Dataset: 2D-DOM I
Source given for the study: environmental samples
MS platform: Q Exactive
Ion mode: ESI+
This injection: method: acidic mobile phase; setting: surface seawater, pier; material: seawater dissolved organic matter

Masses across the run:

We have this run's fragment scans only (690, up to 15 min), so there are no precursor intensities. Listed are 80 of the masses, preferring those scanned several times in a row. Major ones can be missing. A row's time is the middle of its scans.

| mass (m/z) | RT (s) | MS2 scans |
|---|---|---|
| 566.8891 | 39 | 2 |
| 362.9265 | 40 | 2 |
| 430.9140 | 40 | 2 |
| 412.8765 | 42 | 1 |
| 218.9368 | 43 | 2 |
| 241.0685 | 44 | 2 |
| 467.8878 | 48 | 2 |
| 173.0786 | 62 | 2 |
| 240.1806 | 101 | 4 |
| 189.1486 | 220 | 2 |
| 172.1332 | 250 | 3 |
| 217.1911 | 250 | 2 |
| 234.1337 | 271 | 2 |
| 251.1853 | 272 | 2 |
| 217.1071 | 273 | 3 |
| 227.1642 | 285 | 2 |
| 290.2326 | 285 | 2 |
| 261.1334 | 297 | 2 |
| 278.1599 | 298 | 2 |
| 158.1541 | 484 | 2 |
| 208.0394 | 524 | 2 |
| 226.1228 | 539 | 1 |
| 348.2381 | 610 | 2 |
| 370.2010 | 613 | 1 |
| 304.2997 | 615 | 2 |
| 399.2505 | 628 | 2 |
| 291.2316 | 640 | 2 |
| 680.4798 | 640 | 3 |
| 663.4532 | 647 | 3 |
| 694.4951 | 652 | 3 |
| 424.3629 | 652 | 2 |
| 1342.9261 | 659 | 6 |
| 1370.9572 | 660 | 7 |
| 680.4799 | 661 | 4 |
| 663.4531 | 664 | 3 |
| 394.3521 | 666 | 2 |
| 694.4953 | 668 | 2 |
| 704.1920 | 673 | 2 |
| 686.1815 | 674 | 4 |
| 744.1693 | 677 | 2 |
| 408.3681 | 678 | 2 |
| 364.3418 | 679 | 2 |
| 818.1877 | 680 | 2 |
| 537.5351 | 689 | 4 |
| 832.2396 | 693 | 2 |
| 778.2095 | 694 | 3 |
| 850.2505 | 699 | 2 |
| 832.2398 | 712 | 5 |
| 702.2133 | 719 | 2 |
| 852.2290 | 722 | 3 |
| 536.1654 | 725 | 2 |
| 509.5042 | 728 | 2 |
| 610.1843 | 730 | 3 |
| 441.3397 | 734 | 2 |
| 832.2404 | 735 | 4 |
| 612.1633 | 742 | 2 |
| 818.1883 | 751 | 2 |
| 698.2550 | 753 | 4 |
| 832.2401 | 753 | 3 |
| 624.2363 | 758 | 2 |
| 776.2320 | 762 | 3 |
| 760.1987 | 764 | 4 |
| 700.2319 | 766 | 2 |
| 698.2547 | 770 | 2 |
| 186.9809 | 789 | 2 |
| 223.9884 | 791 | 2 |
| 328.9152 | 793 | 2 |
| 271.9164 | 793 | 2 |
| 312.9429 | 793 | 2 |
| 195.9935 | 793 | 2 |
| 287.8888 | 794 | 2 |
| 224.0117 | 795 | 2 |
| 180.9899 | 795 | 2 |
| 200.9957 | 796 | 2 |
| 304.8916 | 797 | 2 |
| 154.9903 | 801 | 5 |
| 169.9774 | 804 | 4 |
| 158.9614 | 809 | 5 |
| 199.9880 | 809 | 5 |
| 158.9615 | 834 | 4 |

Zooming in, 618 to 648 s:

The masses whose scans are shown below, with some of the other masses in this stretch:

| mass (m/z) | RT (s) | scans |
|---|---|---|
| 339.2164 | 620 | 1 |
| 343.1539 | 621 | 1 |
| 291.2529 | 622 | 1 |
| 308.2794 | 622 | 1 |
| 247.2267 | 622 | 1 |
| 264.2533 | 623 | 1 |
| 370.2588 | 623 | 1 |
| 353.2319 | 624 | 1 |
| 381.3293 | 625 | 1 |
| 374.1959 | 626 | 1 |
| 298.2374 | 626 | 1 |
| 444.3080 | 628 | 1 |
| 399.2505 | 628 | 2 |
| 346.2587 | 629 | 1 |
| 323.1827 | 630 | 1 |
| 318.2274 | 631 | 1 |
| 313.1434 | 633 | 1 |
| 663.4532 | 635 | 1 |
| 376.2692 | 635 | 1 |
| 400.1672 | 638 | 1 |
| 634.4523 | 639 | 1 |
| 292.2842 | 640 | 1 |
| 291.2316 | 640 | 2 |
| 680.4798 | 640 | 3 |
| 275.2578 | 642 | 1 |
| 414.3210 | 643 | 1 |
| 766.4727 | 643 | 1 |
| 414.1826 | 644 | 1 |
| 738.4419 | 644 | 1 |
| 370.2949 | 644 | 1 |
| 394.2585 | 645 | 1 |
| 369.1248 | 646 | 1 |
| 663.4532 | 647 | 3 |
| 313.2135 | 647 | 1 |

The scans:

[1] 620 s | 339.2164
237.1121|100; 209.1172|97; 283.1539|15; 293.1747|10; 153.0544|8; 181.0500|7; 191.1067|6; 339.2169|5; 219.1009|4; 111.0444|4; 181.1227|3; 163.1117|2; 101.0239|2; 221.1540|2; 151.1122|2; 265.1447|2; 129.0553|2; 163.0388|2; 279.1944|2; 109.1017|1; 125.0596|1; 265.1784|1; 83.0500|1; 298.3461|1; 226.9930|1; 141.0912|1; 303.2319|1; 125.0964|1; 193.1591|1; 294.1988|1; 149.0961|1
Likely formula C19H30O5 ([M+H]+, ion C19H31O5+).

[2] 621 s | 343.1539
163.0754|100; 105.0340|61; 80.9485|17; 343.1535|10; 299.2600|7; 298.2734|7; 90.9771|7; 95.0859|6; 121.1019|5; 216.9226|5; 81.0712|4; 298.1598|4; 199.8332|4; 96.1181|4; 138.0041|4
Fragment formulas: 163.0754 C10H11O2+, 121.1019 C9H13+, 105.0340 C7H5O+, 95.0859 C7H11+. [M+H]+ of C20H22O5; a weak lead is Di(propylene glycol) dibenzoate, CC(COCC(C)OC(=O)c1ccccc1)OC(=O)c1ccccc1 or something close to it.
Candidates for C20H22O5 [M+H]+, with the chance of each: Di(propylene glycol) dibenzoate, CC(COCC(C)OC(=O)c1ccccc1)OC(=O)c1ccccc1 36%; 2-(2-benzoyloxypropoxy)propyl benzoate, CC(COC(=O)c1ccccc1)OCC(C)OC(=O)c1ccccc1 24%; 3-(3-benzoyloxypropoxy)propyl benzoate, O=C(OCCCOCCCOC(=O)c1ccccc1)c1ccccc1 11%; other 29%

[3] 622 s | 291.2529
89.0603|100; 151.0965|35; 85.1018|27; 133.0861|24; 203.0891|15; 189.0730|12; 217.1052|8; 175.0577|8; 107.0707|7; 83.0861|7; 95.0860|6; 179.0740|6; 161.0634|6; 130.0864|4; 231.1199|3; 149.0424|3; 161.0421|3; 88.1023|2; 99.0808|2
[M+H]+ of C16H34O4; a weak lead is 2-[2-(2-decoxyethoxy)ethoxy]ethanol, CCCCCCCCCCOCCOCCOCCO or something close to it.

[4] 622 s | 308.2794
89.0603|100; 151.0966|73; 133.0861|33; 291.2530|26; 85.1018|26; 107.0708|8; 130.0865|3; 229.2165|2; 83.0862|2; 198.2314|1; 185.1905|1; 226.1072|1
Comes out with scan 3, and the two masses fit one molecule, C16H34O4, as [M+H]+ there and [M+NH4]+ here. Mass differences fit NH3 to 291.2530. [M+NH4]+ of C16H34O4; a weak lead is 2-[2-(2-decoxyethoxy)ethoxy]ethanol, CCCCCCCCCCOCCOCCOCCO or something close to it.

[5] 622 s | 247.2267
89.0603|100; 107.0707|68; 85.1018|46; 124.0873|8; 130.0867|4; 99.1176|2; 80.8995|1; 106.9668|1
[M+H]+ of C14H30O3; a weak lead is 2-(2-decoxyethoxy)ethanol, CCCCCCCCCCOCCOCCO or something close to it.

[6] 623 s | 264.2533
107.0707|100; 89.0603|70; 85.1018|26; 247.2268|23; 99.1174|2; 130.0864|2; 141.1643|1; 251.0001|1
Elutes with scan 5, and the two masses fit one molecule, C14H30O3, as [M+H]+ there and [M+NH4]+ here. The ion is then C14H34NO3+.
Candidates for C14H30O3 [M+NH4]+, with the chance of each: 2-(2-decoxyethoxy)ethanol, CCCCCCCCCCOCCOCCO 30%; 2-[2-(8-methylnonoxy)ethoxy]ethanol, CC(C)CCCCCCCOCCOCCO 7%; other 63%

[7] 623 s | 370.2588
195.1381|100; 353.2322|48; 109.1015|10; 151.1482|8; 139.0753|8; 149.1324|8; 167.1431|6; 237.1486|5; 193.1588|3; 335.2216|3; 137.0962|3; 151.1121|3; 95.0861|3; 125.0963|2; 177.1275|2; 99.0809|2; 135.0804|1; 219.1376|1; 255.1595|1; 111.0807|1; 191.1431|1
Likely formula C20H32O5 ([M+NH4]+, ion C20H36NO5+).

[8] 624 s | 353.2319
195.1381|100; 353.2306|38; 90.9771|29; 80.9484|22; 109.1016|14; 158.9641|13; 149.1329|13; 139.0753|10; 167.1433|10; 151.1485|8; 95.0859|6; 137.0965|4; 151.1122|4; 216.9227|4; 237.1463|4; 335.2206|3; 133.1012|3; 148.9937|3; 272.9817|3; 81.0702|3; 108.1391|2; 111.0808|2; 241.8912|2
Elutes with scan 7, and the two masses fit one molecule, C20H32O5, as [M+NH4]+ there and [M+H]+ here. That would make the ion C20H33O5+.

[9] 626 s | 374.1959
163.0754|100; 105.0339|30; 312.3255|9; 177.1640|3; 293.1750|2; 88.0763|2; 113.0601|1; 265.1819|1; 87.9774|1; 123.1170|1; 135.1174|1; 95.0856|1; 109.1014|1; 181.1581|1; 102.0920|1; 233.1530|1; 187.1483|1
Likely formula C21H24O5 ([M+NH4]+, ion C21H28NO5+).
Candidates for C21H24O5 [M+NH4]+, with the chance of each: CC(COC(C)C(C)OC(=O)c1ccccc1)OC(=O)c1ccccc1 (in silico) 16%; other 84%

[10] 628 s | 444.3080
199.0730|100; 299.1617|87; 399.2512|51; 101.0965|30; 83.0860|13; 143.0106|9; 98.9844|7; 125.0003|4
Mass differences fit C2H7N to 399.2512. Likely formula C20H43O7P ([M+NH4]+, ion C20H47NO7P+).
Candidates for C20H43O7P [M+NH4]+, with the chance of each: CCCCCCOCCOP(=O)(OCCOCCCC)OCCOCCCC (in silico) 10%; other 90%

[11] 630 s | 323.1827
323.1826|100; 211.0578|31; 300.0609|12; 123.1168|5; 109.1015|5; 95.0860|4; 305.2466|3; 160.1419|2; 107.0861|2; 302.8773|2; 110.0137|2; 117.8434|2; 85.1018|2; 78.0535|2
Likely formula C16H28O5 ([M+Na]+, ion C16H28NaO5+). This ion alone may not settle the call.

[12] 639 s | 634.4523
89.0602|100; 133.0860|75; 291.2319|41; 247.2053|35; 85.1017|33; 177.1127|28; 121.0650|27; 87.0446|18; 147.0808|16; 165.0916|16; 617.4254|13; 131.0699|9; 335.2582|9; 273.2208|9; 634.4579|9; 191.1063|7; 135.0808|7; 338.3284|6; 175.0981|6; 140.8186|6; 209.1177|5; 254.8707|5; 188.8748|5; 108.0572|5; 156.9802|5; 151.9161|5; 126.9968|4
Level 3: C33H60O10 | [M+NH4]+ | Nonoxynol-9 or isomer | CCCCCCCCCc1ccc(OCCOCCOCCOCCOCCOCCOCCOCCOCCO)cc1

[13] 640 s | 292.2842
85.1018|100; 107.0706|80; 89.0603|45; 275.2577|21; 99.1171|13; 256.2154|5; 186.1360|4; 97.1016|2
Mass differences fit NH3 to 275.2577. [M+NH4]+ of C16H34O3; a weak lead is 2-(2-dodecoxyethoxy)ethanol, CCCCCCCCCCCCOCCOCCO or something close to it.

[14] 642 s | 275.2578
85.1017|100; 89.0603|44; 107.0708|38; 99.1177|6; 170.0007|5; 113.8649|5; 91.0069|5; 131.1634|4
Appears at about the same time as scan 13, and the two masses fit one molecule, C16H34O3, as [M+NH4]+ there and [M+H]+ here. So this ion is probably C16H35O3+.

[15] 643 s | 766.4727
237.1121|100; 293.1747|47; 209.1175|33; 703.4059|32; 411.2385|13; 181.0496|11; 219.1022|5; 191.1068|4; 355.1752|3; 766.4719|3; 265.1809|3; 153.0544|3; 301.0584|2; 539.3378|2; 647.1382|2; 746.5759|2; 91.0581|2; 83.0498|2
Tentative composition C41H68NO12+.

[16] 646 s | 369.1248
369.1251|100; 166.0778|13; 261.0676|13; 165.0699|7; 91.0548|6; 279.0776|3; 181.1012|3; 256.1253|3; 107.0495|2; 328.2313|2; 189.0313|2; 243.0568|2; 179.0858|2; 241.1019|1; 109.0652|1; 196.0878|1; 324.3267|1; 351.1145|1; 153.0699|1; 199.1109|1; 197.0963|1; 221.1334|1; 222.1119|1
Assigned ions: 279.0776 C14H16O4P+, 261.0676 C14H14O3P+, 165.0699 C13H9+, 91.0548 C7H7+. Composition C21H22O4P+; not identified further.

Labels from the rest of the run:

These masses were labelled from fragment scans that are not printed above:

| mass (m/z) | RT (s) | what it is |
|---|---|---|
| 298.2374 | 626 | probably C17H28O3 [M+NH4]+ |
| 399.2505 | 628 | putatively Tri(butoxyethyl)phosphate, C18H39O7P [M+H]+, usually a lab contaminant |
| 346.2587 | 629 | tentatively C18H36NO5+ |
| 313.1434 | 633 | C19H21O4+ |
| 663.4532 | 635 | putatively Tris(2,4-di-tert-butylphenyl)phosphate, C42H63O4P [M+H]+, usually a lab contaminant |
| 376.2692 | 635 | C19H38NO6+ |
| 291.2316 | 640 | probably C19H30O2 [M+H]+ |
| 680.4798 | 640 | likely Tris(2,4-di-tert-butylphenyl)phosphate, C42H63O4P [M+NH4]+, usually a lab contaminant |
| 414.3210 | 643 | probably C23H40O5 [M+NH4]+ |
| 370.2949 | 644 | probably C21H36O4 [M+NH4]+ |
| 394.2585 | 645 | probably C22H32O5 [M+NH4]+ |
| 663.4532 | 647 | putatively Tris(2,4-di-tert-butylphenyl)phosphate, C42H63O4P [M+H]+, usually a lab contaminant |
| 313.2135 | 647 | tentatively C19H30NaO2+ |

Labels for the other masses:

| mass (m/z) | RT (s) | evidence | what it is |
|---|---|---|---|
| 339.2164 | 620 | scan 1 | probably C19H30O5 [M+H]+ |
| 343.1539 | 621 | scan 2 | tentatively Di(propylene glycol) dibenzoate or an isomer, C20H22O5 [M+H]+, usually a lab contaminant |
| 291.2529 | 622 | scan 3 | tentatively 2-[2-(2-decoxyethoxy)ethoxy]ethanol or an isomer, C16H34O4 [M+H]+, usually a lab contaminant |
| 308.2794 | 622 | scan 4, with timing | probably [M+NH4]+ of the molecule that gives 291.2529 (tentatively 2-[2-(2-decoxyethoxy)ethoxy]ethanol or an isomer), usually a lab contaminant |
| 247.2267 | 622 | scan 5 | tentatively 2-(2-decoxyethoxy)ethanol or an isomer, C14H30O3 [M+H]+, usually a lab contaminant |
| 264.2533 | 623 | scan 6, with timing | probably [M+NH4]+ of the molecule that gives 247.2267 (tentatively 2-(2-decoxyethoxy)ethanol or an isomer), usually a lab contaminant |
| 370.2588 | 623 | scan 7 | probably C20H32O5 [M+NH4]+ |
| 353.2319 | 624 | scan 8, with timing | probably [M+H]+ of the molecule that gives 370.2588 (C20H32O5) |
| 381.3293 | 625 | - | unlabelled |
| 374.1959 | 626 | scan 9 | probably C21H24O5 [M+NH4]+ |
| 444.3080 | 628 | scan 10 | probably C20H43O7P [M+NH4]+ |
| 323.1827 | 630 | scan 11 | probably C16H28O5 [M+Na]+ |
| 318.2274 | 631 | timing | probably [M+NH4]+ of the molecule that gives 323.1827 (C16H28O5) |
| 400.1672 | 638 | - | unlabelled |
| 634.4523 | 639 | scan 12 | tentatively Nonoxynol-9 or an isomer, C33H60O10 [M+NH4]+, usually a lab contaminant |
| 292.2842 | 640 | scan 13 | tentatively 2-(2-dodecoxyethoxy)ethanol or an isomer, C16H34O3 [M+NH4]+, usually a lab contaminant |
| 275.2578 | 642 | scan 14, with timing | probably [M+H]+ of the molecule that gives 292.2842 (tentatively 2-(2-dodecoxyethoxy)ethanol or an isomer), usually a lab contaminant |
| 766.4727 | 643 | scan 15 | tentatively C41H68NO12+ |
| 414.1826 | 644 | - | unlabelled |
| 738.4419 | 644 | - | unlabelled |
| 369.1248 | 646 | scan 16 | C21H22O4P+ |

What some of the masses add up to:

- At 622 s, 2 masses probably come from one molecule, tentatively 2-[2-(2-decoxyethoxy)ethoxy]ethanol or an isomer (C16H34O4), usually a lab contaminant: 291.2529 [M+H]+ and 308.2794 [M+NH4]+.
- At 622 s, 2 masses probably come from one molecule, tentatively 2-(2-decoxyethoxy)ethanol or an isomer (C14H30O3), usually a lab contaminant: 247.2267 [M+H]+ and 264.2533 [M+NH4]+.
- At 623 s, 2 masses probably come from one molecule, C20H32O5: 370.2588 [M+NH4]+ and 353.2319 [M+H]+.
- At 630 s, 2 masses probably come from one molecule, C16H28O5: 323.1827 [M+Na]+ and 318.2274 [M+NH4]+.
- At 640 s, 2 masses probably come from one molecule, tentatively 2-(2-dodecoxyethoxy)ethanol or an isomer (C16H34O3), usually a lab contaminant: 292.2842 [M+NH4]+ and 275.2578 [M+H]+.